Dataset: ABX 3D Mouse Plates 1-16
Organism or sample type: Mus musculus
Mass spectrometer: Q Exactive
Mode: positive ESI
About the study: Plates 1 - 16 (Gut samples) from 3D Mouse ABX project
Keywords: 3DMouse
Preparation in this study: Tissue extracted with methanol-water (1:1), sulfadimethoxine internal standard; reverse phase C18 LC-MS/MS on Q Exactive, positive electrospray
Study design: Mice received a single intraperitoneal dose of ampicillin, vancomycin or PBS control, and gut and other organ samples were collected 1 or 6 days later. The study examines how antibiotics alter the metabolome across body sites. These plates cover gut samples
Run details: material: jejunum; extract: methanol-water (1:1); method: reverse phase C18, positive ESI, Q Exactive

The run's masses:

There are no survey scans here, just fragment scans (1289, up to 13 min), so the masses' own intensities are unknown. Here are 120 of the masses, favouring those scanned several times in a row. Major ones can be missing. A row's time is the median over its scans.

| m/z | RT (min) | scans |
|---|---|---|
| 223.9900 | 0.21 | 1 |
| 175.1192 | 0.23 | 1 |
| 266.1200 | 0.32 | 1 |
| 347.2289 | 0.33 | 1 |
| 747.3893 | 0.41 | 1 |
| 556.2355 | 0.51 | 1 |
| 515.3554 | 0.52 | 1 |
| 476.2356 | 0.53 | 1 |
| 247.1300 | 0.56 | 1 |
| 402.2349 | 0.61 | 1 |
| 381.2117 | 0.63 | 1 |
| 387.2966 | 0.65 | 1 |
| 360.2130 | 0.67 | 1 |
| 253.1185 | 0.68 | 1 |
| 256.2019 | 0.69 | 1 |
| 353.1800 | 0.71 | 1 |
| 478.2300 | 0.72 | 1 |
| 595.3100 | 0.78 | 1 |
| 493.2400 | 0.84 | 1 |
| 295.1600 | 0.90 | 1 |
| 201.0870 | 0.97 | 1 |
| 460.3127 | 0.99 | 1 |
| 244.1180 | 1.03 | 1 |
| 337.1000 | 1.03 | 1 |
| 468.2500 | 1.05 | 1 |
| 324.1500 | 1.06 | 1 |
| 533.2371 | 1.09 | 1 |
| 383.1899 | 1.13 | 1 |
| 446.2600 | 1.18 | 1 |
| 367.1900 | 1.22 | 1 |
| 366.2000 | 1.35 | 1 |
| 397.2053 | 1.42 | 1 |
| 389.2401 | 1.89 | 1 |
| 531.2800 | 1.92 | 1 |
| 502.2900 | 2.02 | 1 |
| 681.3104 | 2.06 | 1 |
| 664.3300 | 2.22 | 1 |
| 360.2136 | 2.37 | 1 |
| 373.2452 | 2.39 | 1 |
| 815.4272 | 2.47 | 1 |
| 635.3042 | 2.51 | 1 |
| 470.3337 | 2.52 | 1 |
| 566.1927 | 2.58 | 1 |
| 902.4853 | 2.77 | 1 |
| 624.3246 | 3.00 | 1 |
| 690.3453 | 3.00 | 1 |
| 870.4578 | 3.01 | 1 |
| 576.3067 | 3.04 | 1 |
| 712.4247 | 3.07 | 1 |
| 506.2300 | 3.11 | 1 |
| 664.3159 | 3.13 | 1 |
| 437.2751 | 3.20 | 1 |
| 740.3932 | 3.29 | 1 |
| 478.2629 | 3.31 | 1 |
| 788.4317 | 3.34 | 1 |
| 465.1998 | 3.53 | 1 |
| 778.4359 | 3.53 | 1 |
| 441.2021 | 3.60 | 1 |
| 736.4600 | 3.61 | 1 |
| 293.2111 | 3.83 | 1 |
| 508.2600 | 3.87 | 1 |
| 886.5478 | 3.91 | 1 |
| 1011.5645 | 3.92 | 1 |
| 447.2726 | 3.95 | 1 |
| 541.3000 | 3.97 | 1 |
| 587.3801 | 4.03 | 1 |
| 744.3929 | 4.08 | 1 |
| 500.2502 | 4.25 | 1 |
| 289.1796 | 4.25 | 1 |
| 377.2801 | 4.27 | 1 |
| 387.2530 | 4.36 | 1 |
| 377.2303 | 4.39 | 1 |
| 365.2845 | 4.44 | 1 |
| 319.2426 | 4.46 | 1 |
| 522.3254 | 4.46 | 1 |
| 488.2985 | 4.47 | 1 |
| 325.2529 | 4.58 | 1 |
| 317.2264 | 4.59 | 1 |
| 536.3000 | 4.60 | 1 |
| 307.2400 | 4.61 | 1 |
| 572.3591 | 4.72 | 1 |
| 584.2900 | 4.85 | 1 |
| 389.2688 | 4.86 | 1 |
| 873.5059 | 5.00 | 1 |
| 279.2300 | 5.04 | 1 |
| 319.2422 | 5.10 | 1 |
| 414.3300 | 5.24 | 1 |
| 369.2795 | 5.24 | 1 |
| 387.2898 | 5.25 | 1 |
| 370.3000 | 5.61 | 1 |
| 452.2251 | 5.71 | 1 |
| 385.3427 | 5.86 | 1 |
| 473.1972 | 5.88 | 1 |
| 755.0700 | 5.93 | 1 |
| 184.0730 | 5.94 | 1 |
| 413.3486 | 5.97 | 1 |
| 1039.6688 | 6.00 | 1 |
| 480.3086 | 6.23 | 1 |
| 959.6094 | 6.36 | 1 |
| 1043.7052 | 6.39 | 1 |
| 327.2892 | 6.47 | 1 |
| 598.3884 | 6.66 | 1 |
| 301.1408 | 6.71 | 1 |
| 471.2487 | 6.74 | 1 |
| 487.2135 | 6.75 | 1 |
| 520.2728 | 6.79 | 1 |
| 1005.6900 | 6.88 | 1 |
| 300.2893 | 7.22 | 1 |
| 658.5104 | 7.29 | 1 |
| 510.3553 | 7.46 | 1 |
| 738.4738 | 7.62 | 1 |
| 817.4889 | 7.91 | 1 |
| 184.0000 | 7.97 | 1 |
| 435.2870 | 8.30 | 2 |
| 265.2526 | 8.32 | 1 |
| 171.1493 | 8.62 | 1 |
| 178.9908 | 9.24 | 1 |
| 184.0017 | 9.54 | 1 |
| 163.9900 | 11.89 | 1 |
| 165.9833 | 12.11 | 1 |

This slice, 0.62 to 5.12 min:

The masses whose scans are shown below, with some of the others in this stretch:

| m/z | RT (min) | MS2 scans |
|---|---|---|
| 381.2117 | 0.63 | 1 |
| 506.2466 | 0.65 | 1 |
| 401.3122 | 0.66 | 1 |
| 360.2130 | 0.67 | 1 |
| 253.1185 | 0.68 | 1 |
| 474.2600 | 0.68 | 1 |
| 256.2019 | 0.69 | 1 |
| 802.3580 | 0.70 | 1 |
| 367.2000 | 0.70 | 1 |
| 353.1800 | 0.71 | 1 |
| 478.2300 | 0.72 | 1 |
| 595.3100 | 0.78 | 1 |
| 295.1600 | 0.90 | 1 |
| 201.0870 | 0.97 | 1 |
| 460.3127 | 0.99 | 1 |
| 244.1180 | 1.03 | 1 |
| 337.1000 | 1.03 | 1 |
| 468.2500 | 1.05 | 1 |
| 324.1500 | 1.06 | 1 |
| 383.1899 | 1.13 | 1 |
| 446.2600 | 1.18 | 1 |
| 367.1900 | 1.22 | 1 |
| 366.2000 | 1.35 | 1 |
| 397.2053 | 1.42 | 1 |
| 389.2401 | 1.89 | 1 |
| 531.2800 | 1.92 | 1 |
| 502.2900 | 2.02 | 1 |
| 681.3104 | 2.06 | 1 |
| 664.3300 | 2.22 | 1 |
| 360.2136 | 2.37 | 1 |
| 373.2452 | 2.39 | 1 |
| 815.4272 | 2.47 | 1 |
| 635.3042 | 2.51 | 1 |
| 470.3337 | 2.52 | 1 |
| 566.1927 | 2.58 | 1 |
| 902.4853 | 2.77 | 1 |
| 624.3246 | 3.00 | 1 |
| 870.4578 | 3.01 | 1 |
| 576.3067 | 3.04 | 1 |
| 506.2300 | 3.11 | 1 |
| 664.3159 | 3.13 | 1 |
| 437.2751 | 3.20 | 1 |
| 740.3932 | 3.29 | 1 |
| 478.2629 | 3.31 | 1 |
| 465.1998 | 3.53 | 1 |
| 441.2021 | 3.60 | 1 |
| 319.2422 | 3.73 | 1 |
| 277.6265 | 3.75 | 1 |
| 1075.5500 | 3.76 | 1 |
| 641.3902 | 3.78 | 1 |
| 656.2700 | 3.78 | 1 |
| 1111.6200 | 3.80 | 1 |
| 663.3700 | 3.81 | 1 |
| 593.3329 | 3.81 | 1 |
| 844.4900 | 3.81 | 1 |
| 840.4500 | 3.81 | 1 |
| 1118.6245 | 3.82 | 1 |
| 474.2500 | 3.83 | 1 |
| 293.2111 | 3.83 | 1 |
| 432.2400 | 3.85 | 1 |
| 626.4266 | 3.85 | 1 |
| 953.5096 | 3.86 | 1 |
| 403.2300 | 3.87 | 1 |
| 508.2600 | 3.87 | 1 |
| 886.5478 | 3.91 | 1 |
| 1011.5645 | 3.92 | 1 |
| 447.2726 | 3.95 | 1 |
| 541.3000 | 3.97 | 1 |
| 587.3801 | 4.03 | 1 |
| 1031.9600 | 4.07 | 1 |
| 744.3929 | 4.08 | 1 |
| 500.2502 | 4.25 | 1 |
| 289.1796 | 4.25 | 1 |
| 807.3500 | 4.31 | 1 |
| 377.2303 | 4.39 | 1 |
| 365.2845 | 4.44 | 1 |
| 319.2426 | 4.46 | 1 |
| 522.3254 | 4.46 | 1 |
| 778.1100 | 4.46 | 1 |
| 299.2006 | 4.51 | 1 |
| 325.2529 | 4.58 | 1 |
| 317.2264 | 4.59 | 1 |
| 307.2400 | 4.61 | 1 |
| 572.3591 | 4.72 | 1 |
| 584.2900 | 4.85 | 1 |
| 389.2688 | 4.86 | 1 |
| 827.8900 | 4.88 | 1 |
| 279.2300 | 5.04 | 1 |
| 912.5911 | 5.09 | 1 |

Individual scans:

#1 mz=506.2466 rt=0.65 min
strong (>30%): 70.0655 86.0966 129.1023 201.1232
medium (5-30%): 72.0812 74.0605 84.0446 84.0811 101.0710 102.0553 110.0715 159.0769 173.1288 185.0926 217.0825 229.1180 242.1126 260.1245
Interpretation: Ion formula probably C20H36N5O10+. A better scan would help confirm this.
Peak formulas, by exact mass:
260.1245 C10H18N3O5+
229.1180 C10H17N2O4+
217.0825 C8H13N2O5+
201.1232 C9H17N2O3+
185.0926 C8H13N2O3+
173.1288 C8H17N2O2+
159.0769 C6H11N2O3+
110.0715 C5H8N3+
102.0553 C4H8NO2+
101.0710 C4H9N2O+
86.0966 C5H12N+
84.0811 C5H10N+
84.0446 C4H6NO+
74.0605 C3H8NO+
72.0812 C4H10N+
70.0655 C4H8N+

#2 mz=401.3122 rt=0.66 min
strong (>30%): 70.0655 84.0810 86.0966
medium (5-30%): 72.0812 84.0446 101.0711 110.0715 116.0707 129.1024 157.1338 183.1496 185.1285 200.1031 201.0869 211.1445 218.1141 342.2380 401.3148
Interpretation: Ion formula probably C20H41N4O4+.
Peak formulas, by exact mass:
401.3148 C20H41N4O4+ (precursor)
342.2380 C17H32N3O4+
218.1141 C8H16N3O4+
211.1445 C11H19N2O2+
201.0869 C8H13N2O4+
200.1031 C8H14N3O3+
185.1285 C9H17N2O2+
183.1496 C10H19N2O+
157.1338 C8H17N2O+
116.0707 C5H10NO2+
110.0715 C5H8N3+
101.0711 C4H9N2O+
86.0966 C5H12N+
84.0810 C5H10N+
84.0446 C4H6NO+
72.0812 C4H10N+
70.0655 C4H8N+

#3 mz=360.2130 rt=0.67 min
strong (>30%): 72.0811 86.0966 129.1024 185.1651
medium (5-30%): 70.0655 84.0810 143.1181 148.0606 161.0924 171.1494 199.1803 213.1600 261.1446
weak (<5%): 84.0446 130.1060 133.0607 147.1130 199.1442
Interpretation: Likely formula C16H29N3O6 ([M+H]+, ion C16H30N3O6+). Class: Polypeptides.
Peak formulas, by exact mass:
261.1446 C11H21N2O5+
213.1600 C11H21N2O2+
199.1803 C11H23N2O+
199.1442 C10H19N2O2+
185.1651 C10H21N2O+
171.1494 C9H19N2O+
161.0924 C6H13N2O3+
148.0606 C5H10NO4+
147.1130 C6H15N2O2+
143.1181 C7H15N2O+
133.0607 C4H9N2O3+
86.0966 C5H12N+
84.0810 C5H10N+
84.0446 C4H6NO+
72.0811 C4H10N+
70.0655 C4H8N+
Possible structures for C16H29N3O6 [M+H]+ (probability):
Val-Ile-Glu, CCC(C)C(NC(=O)C(N)C(C)C)C(=O)NC(CCC(=O)O)C(=O)O, p=0.06
Leu-Val-Glu, CC(C)CC(N)C(=O)NC(C(=O)NC(CCC(=O)O)C(=O)O)C(C)C, p=0.04
Ile-Val-Glu, CCC(C)C(N)C(=O)NC(C(=O)NC(CCC(=O)O)C(=O)O)C(C)C, p=0.04
other, p=0.86

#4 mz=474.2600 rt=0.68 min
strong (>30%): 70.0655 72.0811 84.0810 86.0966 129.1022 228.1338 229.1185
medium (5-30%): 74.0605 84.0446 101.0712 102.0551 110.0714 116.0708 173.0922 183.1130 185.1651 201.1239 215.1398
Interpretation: By mass alone: 173.0922 C7H13N2O3+, 116.0708 C5H10NO2+, 110.0714 C5H8N3+, 102.0551 C4H8NO2+, 101.0712 C4H9N2O+, 86.0966 C5H12N+, 84.0810 C5H10N+, 84.0446 C4H6NO+, 74.0605 C3H8NO+, 72.0811 C4H10N+, 70.0655 C4H8N+. Often a marker: 110.0714 (histidine immonium), 86.0966 (leucine or isoleucine immonium), 84.0810 (lysine or pipecolate immonium); isomers are possible. Tentative formulas, best first: C25H36N3O6+ 0.49.

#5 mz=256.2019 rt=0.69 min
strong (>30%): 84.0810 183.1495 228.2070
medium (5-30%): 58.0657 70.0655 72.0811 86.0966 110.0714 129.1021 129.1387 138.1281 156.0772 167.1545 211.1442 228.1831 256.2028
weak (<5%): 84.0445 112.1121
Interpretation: Ion formula probably C13H26N3O2+.
Peak formulas, by exact mass:
256.2028 C13H26N3O2+ (precursor)
228.2070 C12H26N3O+
211.1442 C11H19N2O2+
183.1495 C10H19N2O+
167.1545 C10H19N2+
156.0772 C6H10N3O2+
138.1281 C9H16N+
129.1387 C7H17N2+
112.1121 C7H14N+
110.0714 C5H8N3+
86.0966 C5H12N+
84.0810 C5H10N+
84.0445 C4H6NO+
72.0811 C4H10N+
70.0655 C4H8N+
58.0657 C3H8N+

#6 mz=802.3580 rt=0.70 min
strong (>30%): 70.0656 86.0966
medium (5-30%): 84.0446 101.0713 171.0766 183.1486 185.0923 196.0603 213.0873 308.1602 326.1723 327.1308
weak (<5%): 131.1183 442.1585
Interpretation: Likely formula C32H51N9O15 ([M+H]+, ion C32H52N9O15+).
Peak formulas, by exact mass:
442.1585 C17H24N5O9+
308.1602 C15H22N3O4+
213.0873 C9H13N2O4+
196.0603 C9H10NO4+
185.0923 C8H13N2O3+
183.1486 C10H19N2O+
171.0766 C7H11N2O3+
131.1183 C6H15N2O+
101.0713 C4H9N2O+
86.0966 C5H12N+
84.0446 C4H6NO+
70.0656 C4H8N+
Possible structures for C32H51N9O15 [M+H]+ (probability):
CCC(C)C(NC(=O)C1CCCN1C(=O)C(N)CC(=O)O)C(=O)NC(CCC(N)=O)C(=O)NC(CC(N)=O)C(=O)NC(C(=O)NC(CC(=O)O)C(=O)O)C(C)O (in silico), p=0.17
other, p=0.83

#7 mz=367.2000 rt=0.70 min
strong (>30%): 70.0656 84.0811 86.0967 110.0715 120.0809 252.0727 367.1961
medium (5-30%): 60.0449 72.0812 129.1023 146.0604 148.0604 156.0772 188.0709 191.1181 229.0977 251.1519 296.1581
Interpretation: By mass alone: 156.0772 C6H10N3O2+, 120.0809 C8H10N+, 110.0715 C5H8N3+, 86.0967 C5H12N+, 84.0811 C5H10N+, 72.0812 C4H10N+, 70.0656 C4H8N+, 60.0449 C2H6NO+. Often a marker: 120.0809 (phenylalanine immonium), 110.0715 (histidine immonium), 86.0967 (leucine or isoleucine immonium); isomers are possible.

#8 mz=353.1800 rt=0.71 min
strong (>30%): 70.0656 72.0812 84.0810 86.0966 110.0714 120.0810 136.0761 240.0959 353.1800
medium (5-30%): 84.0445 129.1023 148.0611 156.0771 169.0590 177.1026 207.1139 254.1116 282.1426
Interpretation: Likely formula C14H26N4O5 ([M+Na]+, ion C14H26N4NaO5+). This ion alone may not settle the call.
Peak formulas, by exact mass:
353.1800 C14H26N4NaO5+ (precursor)
282.1426 C11H21N3NaO4+
254.1116 C9H17N3NaO4+
240.0959 C8H15N3NaO4+
207.1139 C11H15N2O2+
177.1026 C10H13N2O+
169.0590 C5H10N2NaO3+
156.0771 C6H10N3O2+
148.0611 C5H10NO4+
136.0761 C8H10NO+
120.0810 C8H10N+
110.0714 C5H8N3+
86.0966 C5H12N+
84.0810 C5H10N+
84.0445 C4H6NO+
72.0812 C4H10N+
70.0656 C4H8N+

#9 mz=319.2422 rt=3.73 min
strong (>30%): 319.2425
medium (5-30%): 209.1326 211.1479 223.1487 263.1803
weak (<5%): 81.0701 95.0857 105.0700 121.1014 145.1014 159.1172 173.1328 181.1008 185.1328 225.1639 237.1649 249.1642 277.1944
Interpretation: Ion formula probably C24H31+. The call may need more than this one scan.
Peak formulas, by exact mass:
319.2425 C24H31+ (precursor)
277.1944 C21H25+
263.1803 C20H23+
249.1642 C19H21+
237.1649 C18H21+
225.1639 C17H21+
223.1487 C17H19+
211.1479 C16H19+
209.1326 C16H17+
185.1328 C14H17+
181.1008 C14H13+
173.1328 C13H17+
159.1172 C12H15+
145.1014 C11H13+
121.1014 C9H13+
105.0700 C8H9+
95.0857 C7H11+
81.0701 C6H9+

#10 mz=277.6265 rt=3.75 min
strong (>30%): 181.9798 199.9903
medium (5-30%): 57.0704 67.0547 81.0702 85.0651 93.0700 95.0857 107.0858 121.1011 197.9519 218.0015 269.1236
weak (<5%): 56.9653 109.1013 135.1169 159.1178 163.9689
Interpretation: By mass alone: 67.0547 C5H7+, 57.0704 C4H9+.

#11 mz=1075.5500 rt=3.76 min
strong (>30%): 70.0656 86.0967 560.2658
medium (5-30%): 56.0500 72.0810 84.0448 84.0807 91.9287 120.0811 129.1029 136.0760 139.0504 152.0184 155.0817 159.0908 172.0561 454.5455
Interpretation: By mass alone: 155.0817 C7H11N2O2+, 139.0504 C6H7N2O2+, 136.0760 C8H10NO+, 120.0811 C8H10N+, 86.0967 C5H12N+, 84.0807 C5H10N+, 84.0448 C4H6NO+, 72.0810 C4H10N+, 70.0656 C4H8N+, 56.0500 C3H6N+. Often a marker: 86.0967 (leucine or isoleucine immonium), 84.0807 (lysine or pipecolate immonium), 70.0656 (proline immonium); isomers are possible.

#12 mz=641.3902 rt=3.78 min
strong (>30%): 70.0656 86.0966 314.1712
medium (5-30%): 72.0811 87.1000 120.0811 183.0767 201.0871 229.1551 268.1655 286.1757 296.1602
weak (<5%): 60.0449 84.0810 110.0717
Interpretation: Ion formula probably C30H53N6O9+.
Peak formulas, by exact mass:
314.1712 C14H24N3O5+
296.1602 C14H22N3O4+
286.1757 C13H24N3O4+
268.1655 C13H22N3O3+
229.1551 C11H21N2O3+
201.0871 C8H13N2O4+
183.0767 C8H11N2O3+
120.0811 C8H10N+
110.0717 C5H8N3+
86.0966 C5H12N+
84.0810 C5H10N+
72.0811 C4H10N+
70.0656 C4H8N+
60.0449 C2H6NO+

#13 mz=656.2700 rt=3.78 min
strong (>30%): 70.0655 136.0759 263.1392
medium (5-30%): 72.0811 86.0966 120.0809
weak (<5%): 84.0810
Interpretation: By mass alone: 136.0759 C8H10NO+, 120.0809 C8H10N+, 86.0966 C5H12N+, 72.0811 C4H10N+, 70.0655 C4H8N+. Often a marker: 136.0759 (tyrosine immonium), 86.0966 (leucine or isoleucine immonium), 70.0655 (proline immonium); isomers are possible.

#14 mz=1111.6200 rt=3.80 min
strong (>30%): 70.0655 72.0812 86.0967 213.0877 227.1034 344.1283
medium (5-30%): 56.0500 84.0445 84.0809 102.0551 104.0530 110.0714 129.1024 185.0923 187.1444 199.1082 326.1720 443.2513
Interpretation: By mass alone: 110.0714 C5H8N3+, 102.0551 C4H8NO2+, 86.0967 C5H12N+, 84.0809 C5H10N+, 84.0445 C4H6NO+, 72.0812 C4H10N+, 70.0655 C4H8N+, 56.0500 C3H6N+. Often a marker: 110.0714 (histidine immonium), 86.0967 (leucine or isoleucine immonium), 84.0809 (lysine or pipecolate immonium); isomers are possible.

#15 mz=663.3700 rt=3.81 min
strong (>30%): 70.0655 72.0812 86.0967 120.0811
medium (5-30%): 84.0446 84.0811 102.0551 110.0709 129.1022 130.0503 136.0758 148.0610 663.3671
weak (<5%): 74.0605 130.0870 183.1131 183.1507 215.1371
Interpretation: Likely formula C30H52N6O9 ([M+Na]+, ion C30H52N6NaO9+). This ion alone may not settle the call.
Peak formulas, by exact mass:
663.3671 C30H52N6NaO9+ (precursor)
215.1371 C8H20N2NaO3+
183.1131 C9H15N2O2+
136.0758 C8H10NO+
130.0870 C6H12NO2+
130.0503 C5H8NO3+
120.0811 C8H10N+
110.0709 C5H8N3+
102.0551 C4H8NO2+
86.0967 C5H12N+
84.0811 C5H10N+
84.0446 C4H6NO+
74.0605 C3H8NO+
72.0812 C4H10N+
70.0655 C4H8N+

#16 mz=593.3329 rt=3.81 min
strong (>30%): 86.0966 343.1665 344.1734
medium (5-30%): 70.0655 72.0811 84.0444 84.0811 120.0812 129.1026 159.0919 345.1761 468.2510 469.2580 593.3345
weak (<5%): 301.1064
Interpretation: Ion formula probably C33H45N4O6+. Class: Tetrapyrroles and derivatives. A better scan would help confirm this.
Peak formulas, by exact mass:
593.3345 C33H45N4O6+ (precursor)
469.2580 C28H37O6+
468.2510 C26H34N3O5+
344.1734 C19H24N2O4+•
343.1665 C19H23N2O4+
159.0919 C10H11N2+
120.0812 C8H10N+
86.0966 C5H12N+
84.0811 C5H10N+
84.0444 C4H6NO+
72.0811 C4H10N+
70.0655 C4H8N+
Possible structures for C33H44N4O6 [M+H]+ (probability):
CCC1=C(C)C(Cc2[nH]c(C=C3N=C(CC4NC(=O)C(C)C4CC)C(C)=C3CCC(=O)O)c(CCC(=O)O)c2C)NC1=O (in silico), p=0.11
other, p=0.89

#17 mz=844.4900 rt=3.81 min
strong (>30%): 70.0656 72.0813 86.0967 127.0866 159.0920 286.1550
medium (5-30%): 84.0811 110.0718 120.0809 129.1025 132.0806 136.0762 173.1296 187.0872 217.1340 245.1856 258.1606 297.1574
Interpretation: Likely formula C41H65N9O10 ([M+H]+, ion C41H66N9O10+). Class: Polypeptides. A better scan would help confirm this.
Peak formulas, by exact mass:
297.1574 C14H17N8+
286.1550 C16H20N3O2+
258.1606 C15H20N3O+
245.1856 C12H25N2O3+
217.1340 C13H17N2O+
187.0872 C11H11N2O+
173.1296 C8H17N2O2+
159.0920 C10H11N2+
136.0762 C8H10NO+
132.0806 C9H10N+
127.0866 C6H11N2O+
120.0809 C8H10N+
110.0718 C5H8N3+
86.0967 C5H12N+
84.0811 C5H10N+
72.0813 C4H10N+
70.0656 C4H8N+

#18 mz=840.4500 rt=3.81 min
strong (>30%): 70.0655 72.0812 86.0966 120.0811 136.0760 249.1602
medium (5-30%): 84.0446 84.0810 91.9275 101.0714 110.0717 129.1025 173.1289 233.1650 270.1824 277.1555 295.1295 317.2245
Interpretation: Likely formula C42H61N7O11 ([M+H]+, ion C42H62N7O11+).
Peak formulas, by exact mass:
277.1555 C15H21N2O3+
270.1824 C13H24N3O3+
249.1602 C14H21N2O2+
233.1650 C14H21N2O+
173.1289 C8H17N2O2+
136.0760 C8H10NO+
120.0811 C8H10N+
110.0717 C5H8N3+
101.0714 C4H9N2O+
86.0966 C5H12N+
84.0810 C5H10N+
84.0446 C4H6NO+
72.0812 C4H10N+
70.0655 C4H8N+

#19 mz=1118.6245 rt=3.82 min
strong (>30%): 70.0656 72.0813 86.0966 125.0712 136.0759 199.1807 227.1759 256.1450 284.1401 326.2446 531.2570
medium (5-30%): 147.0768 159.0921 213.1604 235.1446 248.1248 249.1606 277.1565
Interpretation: Likely formula C56H83N11O13 ([M+H]+, ion C56H84N11O13+).
Peak formulas, by exact mass:
326.2446 C17H32N3O3+
284.1401 C16H18N3O2+
256.1450 C15H18N3O+
249.1606 C14H21N2O2+
235.1446 C13H19N2O2+
227.1759 C12H23N2O2+
213.1604 C11H21N2O2+
199.1807 C11H23N2O+
159.0921 C10H11N2+
147.0768 C5H11N2O3+
136.0759 C8H10NO+
125.0712 C6H9N2O+
86.0966 C5H12N+
72.0813 C4H10N+
70.0656 C4H8N+
Possible structures for C56H83N11O13 [M+H]+ (probability):
CC(C)CC(N)C(=O)NC(CC(C)C)C(=O)NC(C(=O)NC(C(=O)NC(Cc1ccc(O)cc1)C(=O)N1CCCC1C(=O)NC(Cc1c[nH]c2ccccc12)C(=O)NC(C(=O)NC(CCC(N)=O)C(=O)O)C(C)O)C(C)C)C(C)C (in silico), p=0.16
other, p=0.84

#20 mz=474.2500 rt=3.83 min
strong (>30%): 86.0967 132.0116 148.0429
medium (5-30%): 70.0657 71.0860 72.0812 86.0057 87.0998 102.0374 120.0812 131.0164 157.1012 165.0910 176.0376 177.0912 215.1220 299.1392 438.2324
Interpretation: Ion formula probably C23H40NO7S+. A better scan would help confirm this.
Peak formulas, by exact mass:
438.2324 C23H36NO5S+
177.0912 C11H13O2+
176.0376 C6H10NO3S+
165.0910 C10H13O2+
157.1012 C12H13+
148.0429 C5H10NO2S+
132.0116 C4H6NO2S+
131.0164 C5H7O2S+
120.0812 C8H10N+
102.0374 C4H8NS+
86.0967 C5H12N+
86.0057 C3H4NS+
72.0812 C4H10N+
71.0860 C5H11+
70.0657 C4H8N+

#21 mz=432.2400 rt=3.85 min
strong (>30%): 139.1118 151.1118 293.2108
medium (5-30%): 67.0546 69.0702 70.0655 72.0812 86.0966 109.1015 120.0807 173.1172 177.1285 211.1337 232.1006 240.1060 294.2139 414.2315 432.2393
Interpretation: Ion formula probably C21H38NO6S+. This ion alone may not settle the call.
Peak formulas, by exact mass:
432.2393 C21H38NO6S+ (precursor)
414.2315 C21H36NO5S+
293.2108 C18H29O3+
240.1060 C12H18NO2S+
232.1006 C10H18NO3S+
211.1337 C12H19O3+
177.1285 C12H17O+
173.1172 C9H17O3+
151.1118 C10H15O+
139.1118 C9H15O+
120.0807 C8H10N+
109.1015 C8H13+
86.0966 C5H12N+
72.0812 C4H10N+
70.0655 C4H8N+
69.0702 C5H9+
67.0546 C5H7+

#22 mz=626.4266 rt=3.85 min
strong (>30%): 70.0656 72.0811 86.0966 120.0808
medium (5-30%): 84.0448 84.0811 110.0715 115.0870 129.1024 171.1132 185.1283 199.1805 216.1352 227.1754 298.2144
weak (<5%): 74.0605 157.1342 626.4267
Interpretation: Ion formula probably C30H56N7O7+. A better scan would help confirm this.
Peak formulas, by exact mass:
626.4267 C30H56N7O7+ (precursor)
227.1754 C12H23N2O2+
216.1352 C9H18N3O3+
199.1805 C11H23N2O+
185.1283 C9H17N2O2+
171.1132 C8H15N2O2+
157.1342 C8H17N2O+
120.0808 C8H10N+
115.0870 C5H11N2O+
110.0715 C5H8N3+
86.0966 C5H12N+
84.0811 C5H10N+
84.0448 C4H6NO+
74.0605 C3H8NO+
72.0811 C4H10N+
70.0656 C4H8N+

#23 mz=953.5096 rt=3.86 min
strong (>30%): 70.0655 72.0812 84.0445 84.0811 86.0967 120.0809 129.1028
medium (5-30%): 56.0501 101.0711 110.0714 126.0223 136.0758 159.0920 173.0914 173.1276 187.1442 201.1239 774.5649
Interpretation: Ion formula probably C44H70N10NaO12+. This ion alone may not settle the call.
Peak formulas, by exact mass:
201.1239 C9H17N2O3+
187.1442 C9H19N2O2+
173.0914 C7H13N2O3+
159.0920 C10H11N2+
136.0758 C8H10NO+
120.0809 C8H10N+
110.0714 C5H8N3+
101.0711 C4H9N2O+
86.0967 C5H12N+
84.0811 C5H10N+
84.0445 C4H6NO+
72.0812 C4H10N+
70.0655 C4H8N+
56.0501 C3H6N+

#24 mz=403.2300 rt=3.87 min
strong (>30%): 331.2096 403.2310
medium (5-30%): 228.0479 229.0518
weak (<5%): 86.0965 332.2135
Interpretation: Ion formula probably C18H36NaO8+.
Peak formulas, by exact mass:
403.2310 C18H36NaO8+ (precursor)
331.2096 C15H32NaO6+
Possible structures for C18H36O8 [M+Na]+ (probability):
CC(O)COC(C)COC(C)COC(C)COC(C)COCCC(=O)O, p=0.18
CCC(C)COCCOCCOCCOCCOCCOCCC(=O)O, p=0.11
CC(O)COC(C)COC(C)COC(C)COC(C)COC(C)C(=O)O (in silico), p=0.03
other, p=0.68

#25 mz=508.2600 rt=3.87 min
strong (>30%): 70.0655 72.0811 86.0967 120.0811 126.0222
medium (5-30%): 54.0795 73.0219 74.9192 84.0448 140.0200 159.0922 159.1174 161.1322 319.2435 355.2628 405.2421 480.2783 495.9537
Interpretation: By mass alone: 161.1322 C12H17+, 159.1174 C12H15+, 159.0922 C10H11N2+, 120.0811 C8H10N+, 86.0967 C5H12N+, 84.0448 C4H6NO+, 72.0811 C4H10N+, 70.0655 C4H8N+. Often a marker: 120.0811 (phenylalanine immonium), 86.0967 (leucine or isoleucine immonium), 70.0655 (proline immonium); isomers are possible.

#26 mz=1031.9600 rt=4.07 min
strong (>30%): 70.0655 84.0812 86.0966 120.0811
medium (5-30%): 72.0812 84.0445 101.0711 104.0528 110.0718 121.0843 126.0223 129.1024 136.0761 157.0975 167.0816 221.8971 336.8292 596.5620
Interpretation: By mass alone: 167.0816 C8H11N2O2+, 157.0975 C7H13N2O2+, 136.0761 C8H10NO+, 120.0811 C8H10N+, 110.0718 C5H8N3+, 101.0711 C4H9N2O+, 86.0966 C5H12N+, 84.0812 C5H10N+, 84.0445 C4H6NO+, 72.0812 C4H10N+, 70.0655 C4H8N+. Often a marker: 120.0811 (phenylalanine immonium), 110.0718 (histidine immonium), 86.0966 (leucine or isoleucine immonium); isomers are possible.

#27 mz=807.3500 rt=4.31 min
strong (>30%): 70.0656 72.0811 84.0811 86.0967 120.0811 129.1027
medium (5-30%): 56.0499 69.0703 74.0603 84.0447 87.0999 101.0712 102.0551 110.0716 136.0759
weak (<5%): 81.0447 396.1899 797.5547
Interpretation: By mass alone: 136.0759 C8H10NO+, 120.0811 C8H10N+, 110.0716 C5H8N3+, 102.0551 C4H8NO2+, 101.0712 C4H9N2O+, 86.0967 C5H12N+, 84.0811 C5H10N+, 84.0447 C4H6NO+, 74.0603 C3H8NO+, 72.0811 C4H10N+, 70.0656 C4H8N+, 69.0703 C5H9+, 56.0499 C3H6N+. Often a marker: 136.0759 (tyrosine immonium), 120.0811 (phenylalanine immonium), 110.0716 (histidine immonium); isomers are possible.

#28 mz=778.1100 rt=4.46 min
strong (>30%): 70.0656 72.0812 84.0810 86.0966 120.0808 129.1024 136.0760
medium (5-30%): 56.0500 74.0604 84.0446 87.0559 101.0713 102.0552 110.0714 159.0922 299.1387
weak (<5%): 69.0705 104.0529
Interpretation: By mass alone: 159.0922 C10H11N2+, 136.0760 C8H10NO+, 120.0808 C8H10N+, 110.0714 C5H8N3+, 102.0552 C4H8NO2+, 101.0713 C4H9N2O+, 87.0559 C3H7N2O+, 86.0966 C5H12N+, 84.0810 C5H10N+, 84.0446 C4H6NO+, 74.0604 C3H8NO+, 72.0812 C4H10N+, 70.0656 C4H8N+, 56.0500 C3H6N+. Often a marker: 136.0760 (tyrosine immonium), 120.0808 (phenylalanine immonium), 110.0714 (histidine immonium); isomers are possible.

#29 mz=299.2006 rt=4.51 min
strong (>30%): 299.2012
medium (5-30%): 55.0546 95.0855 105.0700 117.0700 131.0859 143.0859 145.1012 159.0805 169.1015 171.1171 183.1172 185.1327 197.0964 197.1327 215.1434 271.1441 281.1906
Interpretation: [M+H-H2O]+ of C20H28O3; best candidate, uncertain: 15-deoxy-PGJ2, CCCCCC=CC=C1C(=O)C=CC1CC=CCCCC(=O)O.
Peak formulas, by exact mass:
299.2012 C20H27O2+ (precursor)
281.1906 C20H25O+
215.1434 C15H19O+
197.1327 C15H17+
197.0964 C14H13O+
185.1327 C14H17+
183.1172 C14H15+
171.1171 C13H15+
169.1015 C13H13+
159.0805 C11H11O+
145.1012 C11H13+
143.0859 C11H11+
131.0859 C10H11+
117.0700 C9H9+
105.0700 C8H9+
95.0855 C7H11+
55.0546 C4H7+
Possible structures (probability):
15-deoxy-PGJ2, CCCCCC=CC=C1C(=O)C=CC1CC=CCCCC(=O)O as [M+H-H2O]+, p=0.54
Prostaglandin J2, CCCCCC(O)C=CC1C(=O)C=CC1CC=CCCCC(=O)O as [M+H-2H2O]+, p=0.17
CCCCCC=CC=C1C(=O)CC(O)C1CC=CCCCC(=O)O as [M+H-2H2O]+, p=0.07
15-deoxy-Delta(12,14)-prostaglandin A2, CCCCCC=CC=C1C=CC(=O)C1CC=CCCCC(=O)O as [M+H-H2O]+, p=0.05
other, p=0.17

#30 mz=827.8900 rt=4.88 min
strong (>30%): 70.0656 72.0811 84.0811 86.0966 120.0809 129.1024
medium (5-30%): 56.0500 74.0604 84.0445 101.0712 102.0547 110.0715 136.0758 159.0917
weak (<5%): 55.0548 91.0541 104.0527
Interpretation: By mass alone: 159.0917 C10H11N2+, 136.0758 C8H10NO+, 120.0809 C8H10N+, 110.0715 C5H8N3+, 102.0547 C4H8NO2+, 101.0712 C4H9N2O+, 86.0966 C5H12N+, 84.0811 C5H10N+, 84.0445 C4H6NO+, 74.0604 C3H8NO+, 72.0811 C4H10N+, 70.0656 C4H8N+, 56.0500 C3H6N+. Often a marker: 136.0758 (tyrosine immonium), 120.0809 (phenylalanine immonium), 110.0715 (histidine immonium); isomers are possible.

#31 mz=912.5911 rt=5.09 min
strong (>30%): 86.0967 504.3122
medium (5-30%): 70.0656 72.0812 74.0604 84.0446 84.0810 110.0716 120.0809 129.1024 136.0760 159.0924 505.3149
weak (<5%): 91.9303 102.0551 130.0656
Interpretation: By mass alone: 159.0924 C10H11N2+, 136.0760 C8H10NO+, 120.0809 C8H10N+, 110.0716 C5H8N3+, 86.0967 C5H12N+, 84.0810 C5H10N+, 84.0446 C4H6NO+, 74.0604 C3H8NO+, 72.0812 C4H10N+, 70.0656 C4H8N+. Often a marker: 120.0809 (phenylalanine immonium), 86.0967 (leucine or isoleucine immonium), 84.0810 (lysine or pipecolate immonium); isomers are possible.

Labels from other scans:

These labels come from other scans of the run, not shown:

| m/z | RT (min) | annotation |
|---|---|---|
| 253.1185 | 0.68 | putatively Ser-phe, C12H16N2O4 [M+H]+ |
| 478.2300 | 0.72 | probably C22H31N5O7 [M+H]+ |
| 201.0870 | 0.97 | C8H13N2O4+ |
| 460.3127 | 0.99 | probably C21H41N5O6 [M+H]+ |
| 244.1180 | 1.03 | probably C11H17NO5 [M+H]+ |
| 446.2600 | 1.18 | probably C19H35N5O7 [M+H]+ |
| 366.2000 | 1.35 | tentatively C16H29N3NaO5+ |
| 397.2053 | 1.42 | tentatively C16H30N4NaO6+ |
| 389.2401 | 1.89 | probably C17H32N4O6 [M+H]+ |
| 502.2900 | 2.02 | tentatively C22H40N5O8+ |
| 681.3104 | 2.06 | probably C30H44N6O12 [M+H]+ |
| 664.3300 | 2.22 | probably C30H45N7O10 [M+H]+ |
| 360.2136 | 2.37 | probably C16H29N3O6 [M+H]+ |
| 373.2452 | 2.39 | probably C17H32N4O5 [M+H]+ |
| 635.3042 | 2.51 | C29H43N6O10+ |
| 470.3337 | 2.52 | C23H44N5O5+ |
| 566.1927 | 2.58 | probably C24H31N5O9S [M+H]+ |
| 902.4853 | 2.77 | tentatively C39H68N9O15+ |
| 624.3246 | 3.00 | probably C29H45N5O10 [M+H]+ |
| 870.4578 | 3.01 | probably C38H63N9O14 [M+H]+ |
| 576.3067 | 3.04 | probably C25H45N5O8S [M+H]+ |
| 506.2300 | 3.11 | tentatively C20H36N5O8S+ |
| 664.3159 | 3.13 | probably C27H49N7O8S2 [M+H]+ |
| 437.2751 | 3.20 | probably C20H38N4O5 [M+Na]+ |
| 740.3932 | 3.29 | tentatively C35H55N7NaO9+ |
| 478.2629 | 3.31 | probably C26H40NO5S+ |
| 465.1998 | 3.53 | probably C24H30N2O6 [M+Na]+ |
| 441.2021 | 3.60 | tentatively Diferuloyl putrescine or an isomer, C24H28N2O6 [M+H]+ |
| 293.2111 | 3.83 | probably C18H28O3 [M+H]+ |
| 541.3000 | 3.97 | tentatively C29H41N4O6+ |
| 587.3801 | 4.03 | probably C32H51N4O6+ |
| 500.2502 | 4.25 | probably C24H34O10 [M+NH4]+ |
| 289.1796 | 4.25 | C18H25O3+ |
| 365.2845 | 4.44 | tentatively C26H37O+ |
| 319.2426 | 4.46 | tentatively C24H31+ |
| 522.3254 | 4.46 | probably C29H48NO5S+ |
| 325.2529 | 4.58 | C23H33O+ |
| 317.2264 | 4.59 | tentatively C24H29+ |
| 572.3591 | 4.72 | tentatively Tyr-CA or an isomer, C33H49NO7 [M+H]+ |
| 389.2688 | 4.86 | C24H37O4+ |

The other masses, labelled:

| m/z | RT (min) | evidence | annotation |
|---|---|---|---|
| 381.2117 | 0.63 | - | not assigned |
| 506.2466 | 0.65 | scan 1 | tentatively C20H36N5O10+ |
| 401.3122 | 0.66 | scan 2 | tentatively C20H41N4O4+ |
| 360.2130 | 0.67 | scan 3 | probably C16H29N3O6 [M+H]+ |
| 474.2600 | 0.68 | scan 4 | not assigned |
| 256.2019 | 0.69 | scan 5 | tentatively C13H26N3O2+ |
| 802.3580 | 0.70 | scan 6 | probably C32H51N9O15 [M+H]+ |
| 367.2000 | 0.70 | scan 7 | not assigned |
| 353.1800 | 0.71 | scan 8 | probably C14H26N4O5 [M+Na]+ |
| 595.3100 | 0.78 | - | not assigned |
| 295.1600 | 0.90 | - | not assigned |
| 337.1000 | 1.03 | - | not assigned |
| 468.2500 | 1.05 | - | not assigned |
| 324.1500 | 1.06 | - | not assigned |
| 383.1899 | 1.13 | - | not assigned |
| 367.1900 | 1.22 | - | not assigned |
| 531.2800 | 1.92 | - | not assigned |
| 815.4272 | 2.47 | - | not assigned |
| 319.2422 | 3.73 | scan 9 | tentatively C24H31+ |
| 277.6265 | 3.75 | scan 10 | not assigned |
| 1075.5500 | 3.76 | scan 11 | not assigned |
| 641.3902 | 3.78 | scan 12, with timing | probably [M+H]+ of the molecule that gives 663.3700 (C30H52N6O9) |
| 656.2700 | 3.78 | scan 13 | not assigned |
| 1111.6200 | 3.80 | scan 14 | not assigned |
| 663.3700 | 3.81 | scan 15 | probably C30H52N6O9 [M+Na]+ |
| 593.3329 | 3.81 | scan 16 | tentatively C33H45N4O6+ |
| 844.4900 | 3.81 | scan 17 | probably C41H65N9O10 [M+H]+ |
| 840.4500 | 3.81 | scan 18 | probably C42H61N7O11 [M+H]+ |
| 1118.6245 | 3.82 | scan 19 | probably C56H83N11O13 [M+H]+ |
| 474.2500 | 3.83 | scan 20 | tentatively C23H40NO7S+ |
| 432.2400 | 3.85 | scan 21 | tentatively C21H38NO6S+ |
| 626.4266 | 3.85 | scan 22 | tentatively C30H56N7O7+ |
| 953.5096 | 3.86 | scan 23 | tentatively C44H70N10NaO12+ |
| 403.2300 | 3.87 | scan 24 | tentatively C18H36NaO8+ |
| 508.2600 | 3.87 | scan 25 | not assigned |
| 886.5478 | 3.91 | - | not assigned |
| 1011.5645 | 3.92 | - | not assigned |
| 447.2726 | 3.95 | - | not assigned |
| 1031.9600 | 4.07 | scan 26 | not assigned |
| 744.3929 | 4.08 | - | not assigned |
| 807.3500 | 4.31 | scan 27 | not assigned |
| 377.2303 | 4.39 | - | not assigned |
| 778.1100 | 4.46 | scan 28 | not assigned |
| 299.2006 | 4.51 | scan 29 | tentatively 15-deoxy-PGJ2, C20H28O3 [M+H-H2O]+ |
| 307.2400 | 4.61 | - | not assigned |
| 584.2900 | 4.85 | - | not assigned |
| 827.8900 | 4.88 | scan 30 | not assigned |
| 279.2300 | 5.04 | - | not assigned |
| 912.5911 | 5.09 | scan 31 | not assigned |

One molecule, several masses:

- At 3.81 min, 2 masses probably come from one molecule, C30H52N6O9: 663.3700 [M+Na]+ and 641.3902 [M+H]+.